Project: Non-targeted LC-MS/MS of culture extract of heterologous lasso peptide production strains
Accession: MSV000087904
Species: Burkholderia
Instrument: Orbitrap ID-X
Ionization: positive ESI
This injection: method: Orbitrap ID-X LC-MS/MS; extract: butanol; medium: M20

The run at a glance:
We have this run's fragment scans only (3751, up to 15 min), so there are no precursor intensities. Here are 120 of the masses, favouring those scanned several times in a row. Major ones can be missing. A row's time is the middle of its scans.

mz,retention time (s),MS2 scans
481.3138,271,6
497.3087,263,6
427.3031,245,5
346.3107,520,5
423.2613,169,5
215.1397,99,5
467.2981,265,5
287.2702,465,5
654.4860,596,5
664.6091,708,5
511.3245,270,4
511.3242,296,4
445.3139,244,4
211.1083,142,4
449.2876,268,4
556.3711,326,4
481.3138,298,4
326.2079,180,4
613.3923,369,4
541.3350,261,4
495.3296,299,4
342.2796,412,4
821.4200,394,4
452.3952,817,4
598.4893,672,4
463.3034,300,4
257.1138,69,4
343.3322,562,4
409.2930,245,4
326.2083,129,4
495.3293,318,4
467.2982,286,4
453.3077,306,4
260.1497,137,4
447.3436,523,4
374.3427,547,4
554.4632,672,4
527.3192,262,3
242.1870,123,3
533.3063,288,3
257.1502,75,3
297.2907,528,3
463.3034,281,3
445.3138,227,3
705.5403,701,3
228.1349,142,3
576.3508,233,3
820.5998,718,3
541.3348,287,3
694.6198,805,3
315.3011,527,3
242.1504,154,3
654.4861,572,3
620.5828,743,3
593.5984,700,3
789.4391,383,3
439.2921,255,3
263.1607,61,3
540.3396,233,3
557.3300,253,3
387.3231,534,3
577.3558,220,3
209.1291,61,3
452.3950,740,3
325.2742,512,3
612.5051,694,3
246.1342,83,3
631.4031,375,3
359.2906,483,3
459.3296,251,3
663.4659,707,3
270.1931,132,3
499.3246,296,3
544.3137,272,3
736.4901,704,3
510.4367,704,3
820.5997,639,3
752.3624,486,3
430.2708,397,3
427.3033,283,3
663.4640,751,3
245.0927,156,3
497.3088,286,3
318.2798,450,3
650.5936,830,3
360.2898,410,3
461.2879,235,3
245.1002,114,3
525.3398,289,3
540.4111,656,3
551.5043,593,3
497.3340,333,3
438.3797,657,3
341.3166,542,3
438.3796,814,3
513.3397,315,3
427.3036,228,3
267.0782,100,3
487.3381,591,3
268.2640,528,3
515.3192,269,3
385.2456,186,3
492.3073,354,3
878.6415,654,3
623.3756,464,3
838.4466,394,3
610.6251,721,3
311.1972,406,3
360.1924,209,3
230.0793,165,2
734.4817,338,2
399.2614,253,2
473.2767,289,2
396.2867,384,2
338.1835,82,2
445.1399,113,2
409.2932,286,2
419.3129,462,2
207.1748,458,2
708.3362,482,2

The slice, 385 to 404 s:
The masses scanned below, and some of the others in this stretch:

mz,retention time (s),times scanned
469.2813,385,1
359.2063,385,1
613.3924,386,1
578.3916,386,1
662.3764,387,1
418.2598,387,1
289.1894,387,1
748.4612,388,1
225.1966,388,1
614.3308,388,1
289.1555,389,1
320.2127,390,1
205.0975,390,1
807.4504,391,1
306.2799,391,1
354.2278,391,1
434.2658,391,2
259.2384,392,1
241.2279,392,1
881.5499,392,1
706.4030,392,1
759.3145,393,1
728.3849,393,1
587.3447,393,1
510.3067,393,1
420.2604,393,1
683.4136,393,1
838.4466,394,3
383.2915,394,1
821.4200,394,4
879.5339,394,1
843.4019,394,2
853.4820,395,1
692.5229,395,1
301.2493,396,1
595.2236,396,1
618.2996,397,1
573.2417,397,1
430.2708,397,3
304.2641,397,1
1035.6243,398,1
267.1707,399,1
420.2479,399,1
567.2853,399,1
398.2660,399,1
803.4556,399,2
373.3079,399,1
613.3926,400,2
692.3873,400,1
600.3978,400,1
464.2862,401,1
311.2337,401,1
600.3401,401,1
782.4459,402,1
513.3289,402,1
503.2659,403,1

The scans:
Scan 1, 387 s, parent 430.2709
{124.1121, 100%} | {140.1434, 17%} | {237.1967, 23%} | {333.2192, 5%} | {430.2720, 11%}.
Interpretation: Composition C24H36N3O4+; not identified further. Confidence 0.99.
Peak formulas, by exact mass:
- 430.2720 precursor
- 237.1967 C14H25N2O+
- 140.1434 C9H18N+
- 124.1121 C8H14N+

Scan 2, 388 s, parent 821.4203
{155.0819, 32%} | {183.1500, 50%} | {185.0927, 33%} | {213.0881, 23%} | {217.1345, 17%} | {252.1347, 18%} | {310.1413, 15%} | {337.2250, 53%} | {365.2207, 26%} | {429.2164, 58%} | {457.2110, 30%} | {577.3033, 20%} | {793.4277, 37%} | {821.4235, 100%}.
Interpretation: Likely formula C41H56N8O10 ([M+H]+, ion C41H57N8O10+). Confidence 0.96.
Peak formulas, by exact mass:
- 821.4235 precursor
- 793.4277 C40H57N8O9+ loss of CO
- 365.2207 C19H25N8+
- 252.1347 C12H18N3O3+
- 217.1345 C13H17N2O+
- 213.0881 C10H9N6+
- 185.0927 C8H13N2O3+
- 183.1500 C10H19N2O+
- 155.0819 C7H11N2O2+

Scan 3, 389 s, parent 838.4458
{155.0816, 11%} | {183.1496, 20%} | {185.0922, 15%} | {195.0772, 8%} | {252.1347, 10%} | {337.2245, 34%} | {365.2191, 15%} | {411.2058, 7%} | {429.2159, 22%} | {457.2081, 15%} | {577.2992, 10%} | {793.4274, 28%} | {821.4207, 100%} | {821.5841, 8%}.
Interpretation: Elutes with scan 2, and together they fit one molecule, C41H56N8O10, as [M+H]+ there and [M+NH4]+ here. So this ion is probably C41H60N9O10+.
Peak formulas, by exact mass:
- 821.4207 C41H57N8O10+ loss of NH3
- 793.4274 C40H57N8O9+ loss of CH3NO
- 337.2245 C17H29N4O3+
- 252.1347 C12H18N3O3+
- 195.0772 C9H11N2O3+
- 185.0922 C8H13N2O3+
- 183.1496 C10H19N2O+
- 155.0816 C7H11N2O2+

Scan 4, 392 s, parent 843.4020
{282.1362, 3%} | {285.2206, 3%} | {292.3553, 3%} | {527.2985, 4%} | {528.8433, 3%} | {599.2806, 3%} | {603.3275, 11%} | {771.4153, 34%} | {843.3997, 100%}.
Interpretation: Appears at about the same time as scan 2, and the two masses fit one molecule, C41H56N8O10, as [M+H]+ there and [M+Na]+ here. The ion is then C41H56N8NaO10+.
Peak formulas, by exact mass:
- 843.3997 precursor
- 285.2206 C20H29O+

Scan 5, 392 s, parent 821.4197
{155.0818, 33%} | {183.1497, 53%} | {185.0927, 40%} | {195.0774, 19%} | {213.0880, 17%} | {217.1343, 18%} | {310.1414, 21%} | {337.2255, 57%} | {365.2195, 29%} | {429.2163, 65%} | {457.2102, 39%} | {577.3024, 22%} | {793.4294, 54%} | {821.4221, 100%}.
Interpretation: Likely formula C41H56N8O10 ([M+H]+, ion C41H57N8O10+). Confidence 0.97.
Peak formulas, by exact mass:
- 821.4221 precursor
- 310.1414 C15H16N7O+
- 217.1343 C13H17N2O+
- 195.0774 C9H11N2O3+
- 185.0927 C8H13N2O3+
- 183.1497 C10H19N2O+
- 155.0818 C7H11N2O2+

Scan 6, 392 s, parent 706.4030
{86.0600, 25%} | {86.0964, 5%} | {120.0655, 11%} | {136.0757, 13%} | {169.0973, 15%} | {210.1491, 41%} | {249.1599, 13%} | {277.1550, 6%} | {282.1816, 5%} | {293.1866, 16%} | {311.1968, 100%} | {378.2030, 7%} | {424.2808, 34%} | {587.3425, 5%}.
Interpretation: Fragments with one fitting formula: 169.0973 C8H13N2O2+, 136.0757 C8H10NO+, 120.0655 C4H10NO3+, 86.0964 C5H12N+, 86.0600 C4H8NO+.

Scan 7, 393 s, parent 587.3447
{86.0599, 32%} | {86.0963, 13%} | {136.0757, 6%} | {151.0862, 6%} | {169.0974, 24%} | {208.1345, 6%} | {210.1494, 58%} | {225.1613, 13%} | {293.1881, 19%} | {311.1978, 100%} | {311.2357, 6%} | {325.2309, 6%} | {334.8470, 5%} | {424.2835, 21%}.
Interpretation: Tentative composition C31H47N4O7+. Confidence 0.81.
Possible structures for C31H46N4O7 [M+H]+ (probability):
- CC=C1NC(=O)C(CC(C)C)NC(=O)C(CC(C)C)OC(=O)C(Cc2ccc(O)cc2)NC(=O)C(C(C)CC)NC1=O (in silico) 0.09
- CC=C1NC(=O)C(C(C)C)N(C)C(=O)C(Cc2ccc(O)cc2)NC(=O)C(CC(C)C)N(C)C(=O)C(C(C)C)OC1=O (in silico) 0.03
- other 0.88
Peak formulas, by exact mass:
- 311.1978 C16H27N2O4+
- 293.1881 C19H23N3+•
- 210.1494 C12H20NO2+
- 169.0974 C8H13N2O2+
- 151.0862 C8H11N2O+
- 136.0757 C8H10NO+
- 86.0963 C5H12N+
- 86.0599 C4H8NO+

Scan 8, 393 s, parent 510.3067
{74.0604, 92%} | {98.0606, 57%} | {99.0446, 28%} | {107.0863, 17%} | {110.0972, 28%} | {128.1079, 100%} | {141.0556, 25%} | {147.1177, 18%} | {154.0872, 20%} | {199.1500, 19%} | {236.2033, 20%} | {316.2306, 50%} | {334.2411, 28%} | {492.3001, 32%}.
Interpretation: Tentative composition C27H44NO8+. Another ion of the same compound would help confirm this. Confidence 0.76.
Peak formulas, by exact mass:
- 154.0872 C8H12NO2+
- 147.1177 C11H15+
- 141.0556 C7H9O3+
- 128.1079 C7H14NO+
- 110.0972 C7H12N+
- 107.0863 C8H11+
- 99.0446 C5H7O2+
- 98.0606 C5H8NO+
- 74.0604 C3H8NO+

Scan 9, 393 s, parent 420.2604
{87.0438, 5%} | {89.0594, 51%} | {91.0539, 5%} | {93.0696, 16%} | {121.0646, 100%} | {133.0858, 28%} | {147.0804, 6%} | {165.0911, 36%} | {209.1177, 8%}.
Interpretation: Likely OCCOCCOCCOCCOCCOCCOCCOc1ccccc1 (C20H34O8, [M+NH4]+). Confidence 0.78.
Possible structures for C20H34O8 [M+NH4]+ (probability):
- OCCOCCOCCOCCOCCOCCOCCOc1ccccc1 0.78
- other 0.22
Peak formulas, by exact mass:
- 209.1177 C12H17O3+ (piece *CCOCCOCCOc1ccccc1)
- 165.0911 C10H13O2+ (piece *CCOCCOc1ccccc1)
- 147.0804 C10H11O+
- 133.0858 C6H13O3+ (piece *CCOCCOCCO)
- 121.0646 C8H9O+ (piece *CCOc1ccccc1)
- 93.0696 C7H9+
- 91.0539 C7H7+
- 89.0594 C4H9O2+ (piece *CCOCCO)
- 87.0438 C4H7O2+

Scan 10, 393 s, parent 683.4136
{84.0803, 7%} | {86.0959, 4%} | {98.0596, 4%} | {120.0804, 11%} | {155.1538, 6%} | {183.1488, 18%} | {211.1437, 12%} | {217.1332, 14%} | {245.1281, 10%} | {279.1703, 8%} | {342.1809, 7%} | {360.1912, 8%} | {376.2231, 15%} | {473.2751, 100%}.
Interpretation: Likely formula C36H54N6O7 ([M+H]+, ion C36H55N6O7+). Confidence 0.99. Class: Polypeptides.
Peak formulas, by exact mass:
- 473.2751 C25H37N4O5+
- 376.2231 C20H30N3O4+
- 360.1912 C19H26N3O4+
- 342.1809 C19H24N3O3+
- 279.1703 C15H23N2O3+
- 245.1281 C14H17N2O2+
- 217.1332 C13H17N2O+
- 211.1437 C11H19N2O2+
- 183.1488 C10H19N2O+
- 155.1538 C9H19N2+
- 120.0804 C8H10N+
- 98.0596 C5H8NO+
- 86.0959 C5H12N+
- 84.0803 C5H10N+

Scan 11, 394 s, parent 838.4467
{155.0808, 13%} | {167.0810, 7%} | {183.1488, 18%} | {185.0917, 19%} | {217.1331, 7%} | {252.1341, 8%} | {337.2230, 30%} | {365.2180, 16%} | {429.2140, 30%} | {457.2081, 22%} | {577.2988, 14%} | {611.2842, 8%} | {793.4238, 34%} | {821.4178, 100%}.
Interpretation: Appears at about the same time as scan 2, and the two masses fit one molecule, C41H56N8O10, as [M+H]+ there and [M+NH4]+ here. So this ion is probably C41H60N9O10+.
Peak formulas, by exact mass:
- 821.4178 C41H57N8O10+ loss of NH3
- 793.4238 C40H57N8O9+ loss of CH3NO
- 252.1341 C12H18N3O3+
- 217.1331 C13H17N2O+
- 185.0917 C8H13N2O3+
- 183.1488 C10H19N2O+
- 167.0810 C8H11N2O2+
- 155.0808 C7H11N2O2+

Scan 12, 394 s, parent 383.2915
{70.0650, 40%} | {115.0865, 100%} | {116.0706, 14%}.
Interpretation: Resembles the [M+H]+ spectrum of FA 16:1 amide of ornithine (m/z 369.3112); the precursor differs by +O -H2. Likely C21H38N2O4, observed as [M+H]+. Reads as CH2 oxidized to a carbonyl.
Peak formulas, by exact mass:
- 116.0706 C5H10NO2+
- 115.0865 C5H11N2O+
- 70.0650 C4H8N+

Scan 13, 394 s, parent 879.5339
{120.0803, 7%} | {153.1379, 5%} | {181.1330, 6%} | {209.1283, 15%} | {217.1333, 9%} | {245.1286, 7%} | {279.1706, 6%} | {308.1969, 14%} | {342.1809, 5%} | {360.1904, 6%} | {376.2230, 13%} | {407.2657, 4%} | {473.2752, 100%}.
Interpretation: Tentative composition C46H71N8O9+. Confidence 0.70.
Peak formulas, by exact mass:
- 342.1809 C19H24N3O3+
- 308.1969 C16H26N3O3+
- 279.1706 C15H23N2O3+
- 245.1286 C14H17N2O2+
- 217.1333 C13H17N2O+
- 209.1283 C11H17N2O2+
- 181.1330 C10H17N2O+
- 153.1379 C9H17N2+
- 120.0803 C8H10N+

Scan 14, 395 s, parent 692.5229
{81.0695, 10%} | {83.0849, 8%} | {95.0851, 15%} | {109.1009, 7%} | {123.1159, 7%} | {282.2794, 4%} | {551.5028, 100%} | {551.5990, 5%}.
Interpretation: phosphatidylethanolamine; PE 32:0; C37H74NO8P; [M+H]+.
Peak formulas, by exact mass:
- 551.5028 C35H67O4+
- 282.2794 C18H36NO+
- 123.1159 C9H15+
- 109.1009 C8H13+
- 95.0851 C7H11+
- 83.0849 C6H11+
- 81.0695 C6H9+

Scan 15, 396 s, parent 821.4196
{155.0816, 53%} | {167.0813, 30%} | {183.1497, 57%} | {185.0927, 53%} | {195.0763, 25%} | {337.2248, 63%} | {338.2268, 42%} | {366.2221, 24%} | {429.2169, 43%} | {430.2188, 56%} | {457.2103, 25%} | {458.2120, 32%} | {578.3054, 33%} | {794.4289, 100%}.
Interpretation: Likely formula C41H56N8O10 ([M+H]+, ion C41H57N8O10+). Confidence 0.84.
Peak formulas, by exact mass:
- 578.3054 C29H44N3O9+
- 429.2169 C27H29N2O3+
- 195.0763 C9H11N2O3+
- 185.0927 C8H13N2O3+
- 183.1497 C10H19N2O+
- 167.0813 C8H11N2O2+
- 155.0816 C7H11N2O2+

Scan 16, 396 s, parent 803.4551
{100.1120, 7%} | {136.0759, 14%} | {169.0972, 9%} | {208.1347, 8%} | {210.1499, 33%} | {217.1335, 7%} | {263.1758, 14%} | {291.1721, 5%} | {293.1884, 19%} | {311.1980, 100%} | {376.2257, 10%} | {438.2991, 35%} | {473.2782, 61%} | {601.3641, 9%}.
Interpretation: Fragments with one fitting formula: 169.0972 C8H13N2O2+, 136.0759 C8H10NO+, 100.1120 C6H14N+.

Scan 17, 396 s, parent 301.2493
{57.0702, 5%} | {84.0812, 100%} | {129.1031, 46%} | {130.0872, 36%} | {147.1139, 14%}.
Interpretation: [M+H]+ of Lys-C10:0 (C16H32N2O3); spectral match. CCCCCCCCCC(=O)NC(CCCCN)C(=O)O Alternative with the same formula: C10:0 N-Acyl Lysine (CCCCCCCCCC(=O)NCCCCC(N)C(=O)O).
Peak formulas, by exact mass:
- 130.0872 C6H12NO2+
- 129.1031 C6H13N2O+
- 84.0812 C5H10N+
- 57.0702 C4H9+

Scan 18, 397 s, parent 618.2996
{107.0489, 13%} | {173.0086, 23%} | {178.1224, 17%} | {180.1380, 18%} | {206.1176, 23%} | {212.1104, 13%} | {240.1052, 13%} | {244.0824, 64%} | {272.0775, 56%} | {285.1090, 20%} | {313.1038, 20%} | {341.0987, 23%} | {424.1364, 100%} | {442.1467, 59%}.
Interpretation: Fragments with one fitting formula: 173.0086 C6H5O6+.

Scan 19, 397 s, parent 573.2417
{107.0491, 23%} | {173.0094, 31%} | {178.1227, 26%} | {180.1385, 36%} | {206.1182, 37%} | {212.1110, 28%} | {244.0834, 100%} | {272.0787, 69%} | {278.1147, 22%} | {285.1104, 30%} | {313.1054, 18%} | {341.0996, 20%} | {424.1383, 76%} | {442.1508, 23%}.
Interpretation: Fragments with one fitting formula: 107.0491 C7H7O+.

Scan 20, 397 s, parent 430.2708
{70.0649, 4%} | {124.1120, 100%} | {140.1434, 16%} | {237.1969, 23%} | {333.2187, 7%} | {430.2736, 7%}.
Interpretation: Composition C24H36N3O4+; not identified further. Confidence 0.99.
Peak formulas, by exact mass:
- 430.2736 precursor
- 333.2187 C19H29N2O3+ loss of C5H7NO
- 237.1969 C14H25N2O+
- 140.1434 C9H18N+
- 124.1120 C8H14N+
- 70.0649 C4H8N+

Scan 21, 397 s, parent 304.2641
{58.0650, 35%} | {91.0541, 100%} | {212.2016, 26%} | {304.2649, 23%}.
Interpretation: Likely formula C20H34NO ([M]+, ion C20H34NO+). Confidence 0.95. Class: Benzene and substituted derivatives.
Possible structures for C20H34NO [M]+ (probability):
- CC(=O)CCCCCCCCC[N+](C)(C)Cc1ccccc1 (in silico) 0.22
- other 0.78
Peak formulas, by exact mass:
- 304.2649 precursor
- 212.2016 C13H26NO+ loss of C7H8
- 91.0541 C7H7+
- 58.0650 C3H8N+

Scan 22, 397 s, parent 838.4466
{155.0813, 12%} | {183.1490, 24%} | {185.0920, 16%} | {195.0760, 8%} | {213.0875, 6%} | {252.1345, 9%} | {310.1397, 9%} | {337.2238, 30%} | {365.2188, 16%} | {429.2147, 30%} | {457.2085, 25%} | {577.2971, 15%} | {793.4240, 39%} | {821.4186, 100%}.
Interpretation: Appears at about the same time as scan 2, and the two masses fit one molecule, C41H56N8O10, as [M+H]+ there and [M+NH4]+ here. The ion is then C41H60N9O10+.
Peak formulas, by exact mass:
- 821.4186 C41H57N8O10+ loss of NH3
- 793.4240 C40H57N8O9+ loss of CH3NO
- 252.1345 C12H18N3O3+
- 195.0760 C9H11N2O3+
- 185.0920 C8H13N2O3+
- 183.1490 C10H19N2O+
- 155.0813 C7H11N2O2+

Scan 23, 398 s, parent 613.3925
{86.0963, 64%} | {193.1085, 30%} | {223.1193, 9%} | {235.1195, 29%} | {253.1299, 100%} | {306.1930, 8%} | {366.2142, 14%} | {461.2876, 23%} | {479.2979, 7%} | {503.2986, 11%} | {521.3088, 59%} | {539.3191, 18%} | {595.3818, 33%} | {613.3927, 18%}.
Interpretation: Losses from the precursor: H2O to 595.3818. Fragments with one fitting formula: 86.0963 C5H12N+.

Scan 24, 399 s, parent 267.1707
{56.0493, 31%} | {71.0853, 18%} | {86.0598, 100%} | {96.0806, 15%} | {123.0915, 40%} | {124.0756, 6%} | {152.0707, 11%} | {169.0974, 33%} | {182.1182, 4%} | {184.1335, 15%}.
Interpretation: Precursor ion composition C14H23N2O3+; no structure assigned.
Peak formulas, by exact mass:
- 184.1335 C10H18NO2+ loss of C4H5NO
- 182.1182 C10H16NO2+ loss of C4H7NO
- 169.0974 C8H13N2O2+ loss of C6H10O
- 152.0707 C8H10NO2+
- 124.0756 C7H10NO+
- 123.0915 C7H11N2+
- 96.0806 C6H10N+
- 86.0598 C4H8NO+
- 71.0853 C5H11+
- 56.0493 C3H6N+

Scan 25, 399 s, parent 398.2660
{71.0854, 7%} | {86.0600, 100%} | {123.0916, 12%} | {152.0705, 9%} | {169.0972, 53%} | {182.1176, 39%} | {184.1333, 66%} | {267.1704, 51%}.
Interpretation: Tentative composition C23H37NNaO3+. Another ion of the same compound would help confirm this. Confidence 0.74.
Peak formulas, by exact mass:
- 184.1333 C10H18NO2+
- 182.1176 C10H16NO2+
- 152.0705 C8H10NO2+
- 86.0600 C4H8NO+
- 71.0854 C5H11+

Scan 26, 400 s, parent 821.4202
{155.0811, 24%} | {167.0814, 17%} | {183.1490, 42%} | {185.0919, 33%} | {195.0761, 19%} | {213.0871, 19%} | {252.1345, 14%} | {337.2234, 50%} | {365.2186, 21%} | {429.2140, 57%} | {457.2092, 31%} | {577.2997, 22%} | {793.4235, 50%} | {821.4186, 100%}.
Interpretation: Likely formula C41H56N8O10 ([M+H]+, ion C41H57N8O10+). Confidence 0.97.
Peak formulas, by exact mass:
- 821.4186 precursor
- 793.4235 C40H57N8O9+ loss of CO
- 252.1345 C12H18N3O3+
- 213.0871 C9H13N2O4+
- 195.0761 C9H11N2O3+
- 185.0919 C8H13N2O3+
- 183.1490 C10H19N2O+
- 167.0814 C8H11N2O2+
- 155.0811 C7H11N2O2+

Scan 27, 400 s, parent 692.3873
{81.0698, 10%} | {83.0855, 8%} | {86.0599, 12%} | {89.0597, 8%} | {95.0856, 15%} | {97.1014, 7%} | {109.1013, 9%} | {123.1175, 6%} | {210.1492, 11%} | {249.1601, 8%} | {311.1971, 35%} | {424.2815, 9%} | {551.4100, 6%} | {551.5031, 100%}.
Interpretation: Fragments with one fitting formula: 123.1175 C9H15+, 109.1013 C8H13+, 97.1014 C7H13+, 95.0856 C7H11+, 89.0597 C4H9O2+, 86.0599 C4H8NO+, 83.0855 C6H11+, 81.0698 C6H9+.

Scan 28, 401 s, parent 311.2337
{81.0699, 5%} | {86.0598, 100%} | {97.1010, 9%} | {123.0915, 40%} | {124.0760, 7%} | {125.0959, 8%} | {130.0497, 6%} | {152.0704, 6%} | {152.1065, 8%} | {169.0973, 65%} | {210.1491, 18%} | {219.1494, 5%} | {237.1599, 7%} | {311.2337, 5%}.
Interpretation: Tentative composition C17H31N2O3+. Confidence 0.58.
Peak formulas, by exact mass:
- 311.2337 precursor
- 237.1599 C13H21N2O2+ loss of C4H10O
- 210.1491 C12H20NO2+
- 169.0973 C8H13N2O2+
- 152.1065 C9H14NO+
- 152.0704 C8H10NO2+
- 130.0497 C5H8NO3+
- 124.0760 C7H10NO+
- 123.0915 C7H11N2+
- 97.1010 C7H13+
- 86.0598 C4H8NO+
- 81.0699 C6H9+

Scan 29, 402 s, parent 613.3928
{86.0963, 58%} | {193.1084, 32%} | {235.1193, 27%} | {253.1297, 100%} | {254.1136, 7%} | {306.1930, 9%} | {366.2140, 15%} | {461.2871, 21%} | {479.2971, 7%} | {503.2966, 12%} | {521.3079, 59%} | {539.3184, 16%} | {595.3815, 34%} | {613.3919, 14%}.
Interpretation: Tentative composition C29H53N6O8+. Another ion of the same compound would help confirm this. Confidence 0.57.
Peak formulas, by exact mass:
- 613.3919 precursor
- 595.3815 C29H51N6O7+ loss of H2O
- 539.3184 C25H43N6O7+ loss of C4H10O
- 521.3079 C27H43N3O7+•
- 503.2966 C22H41N5O8+•
- 479.2971 C23H39N6O5+
- 461.2871 C22H41N2O8+
- 306.1930 C15H24N5O2+
- 254.1136 C11H16N3O4+
- 253.1297 C11H17N4O3+
- 235.1193 C11H15N4O2+
- 193.1084 C9H13N4O+
- 86.0963 C5H12N+

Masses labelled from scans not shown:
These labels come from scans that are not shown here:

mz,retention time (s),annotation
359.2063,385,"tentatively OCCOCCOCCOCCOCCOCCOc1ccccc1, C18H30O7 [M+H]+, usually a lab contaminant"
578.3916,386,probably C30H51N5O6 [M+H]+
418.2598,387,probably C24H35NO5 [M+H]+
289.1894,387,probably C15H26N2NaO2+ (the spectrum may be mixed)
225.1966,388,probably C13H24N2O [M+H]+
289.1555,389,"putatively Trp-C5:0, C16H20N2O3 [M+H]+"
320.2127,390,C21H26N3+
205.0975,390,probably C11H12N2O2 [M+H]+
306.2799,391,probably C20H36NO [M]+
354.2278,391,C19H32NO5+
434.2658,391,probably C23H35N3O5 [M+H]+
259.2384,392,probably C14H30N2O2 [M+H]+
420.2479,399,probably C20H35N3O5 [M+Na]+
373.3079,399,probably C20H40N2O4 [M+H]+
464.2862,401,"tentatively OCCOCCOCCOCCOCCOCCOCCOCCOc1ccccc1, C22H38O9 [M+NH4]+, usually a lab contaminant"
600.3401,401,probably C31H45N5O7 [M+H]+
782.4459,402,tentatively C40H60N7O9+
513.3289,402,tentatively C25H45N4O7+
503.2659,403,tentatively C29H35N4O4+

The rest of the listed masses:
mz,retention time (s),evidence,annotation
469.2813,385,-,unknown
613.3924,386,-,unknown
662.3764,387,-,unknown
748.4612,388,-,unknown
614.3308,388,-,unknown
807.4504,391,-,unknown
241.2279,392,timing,probably [M+H-H2O]+ of the molecule that gives 259.2384 (C14H30N2O2)
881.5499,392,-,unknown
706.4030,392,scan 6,unknown
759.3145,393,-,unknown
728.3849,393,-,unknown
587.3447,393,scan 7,tentatively C31H47N4O7+
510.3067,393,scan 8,tentatively C27H44NO8+
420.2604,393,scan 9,"likely OCCOCCOCCOCCOCCOCCOCCOc1ccccc1, C20H34O8 [M+NH4]+, usually a lab contaminant"
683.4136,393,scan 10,probably C36H54N6O7 [M+H]+
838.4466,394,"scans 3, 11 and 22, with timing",probably [M+NH4]+ of the molecule that gives 821.4200 (C41H56N8O10)
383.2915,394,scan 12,probably C21H38N2O4 [M+H]+
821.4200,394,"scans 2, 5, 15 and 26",probably C41H56N8O10 [M+H]+
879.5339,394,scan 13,tentatively C46H71N8O9+
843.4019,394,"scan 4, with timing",probably [M+Na]+ of the molecule that gives 821.4200 (C41H56N8O10)
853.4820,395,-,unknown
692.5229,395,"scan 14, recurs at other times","PE 32:0, C37H74NO8P [M+H]+ (perhaps background, or a peak's tail)"
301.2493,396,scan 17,"putatively Lys-C10:0 or an isomer, C16H32N2O3 [M+H]+"
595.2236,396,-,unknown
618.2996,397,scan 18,unknown
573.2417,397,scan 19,unknown
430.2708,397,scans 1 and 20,C24H36N3O4+
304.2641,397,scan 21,probably C20H34NO [M]+
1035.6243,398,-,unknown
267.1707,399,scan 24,C14H23N2O3+
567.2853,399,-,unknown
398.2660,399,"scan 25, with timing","tentatively C23H37NNaO3+, though it may just be [M+H]+ of the molecule that gives 420.2479 (C20H35N3O5)"
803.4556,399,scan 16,unknown
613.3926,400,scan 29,tentatively C29H53N6O8+
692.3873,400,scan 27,unknown
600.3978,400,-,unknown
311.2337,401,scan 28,tentatively C17H31N2O3+

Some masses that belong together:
- At 392 s, 2 masses probably come from one molecule, C14H30N2O2: 259.2384 [M+H]+ and 241.2279 [M+H-H2O]+.
- At 394 s, 3 masses probably come from one molecule, C41H56N8O10: 821.4200 [M+H]+, 843.4019 [M+Na]+ and 838.4466 [M+NH4]+.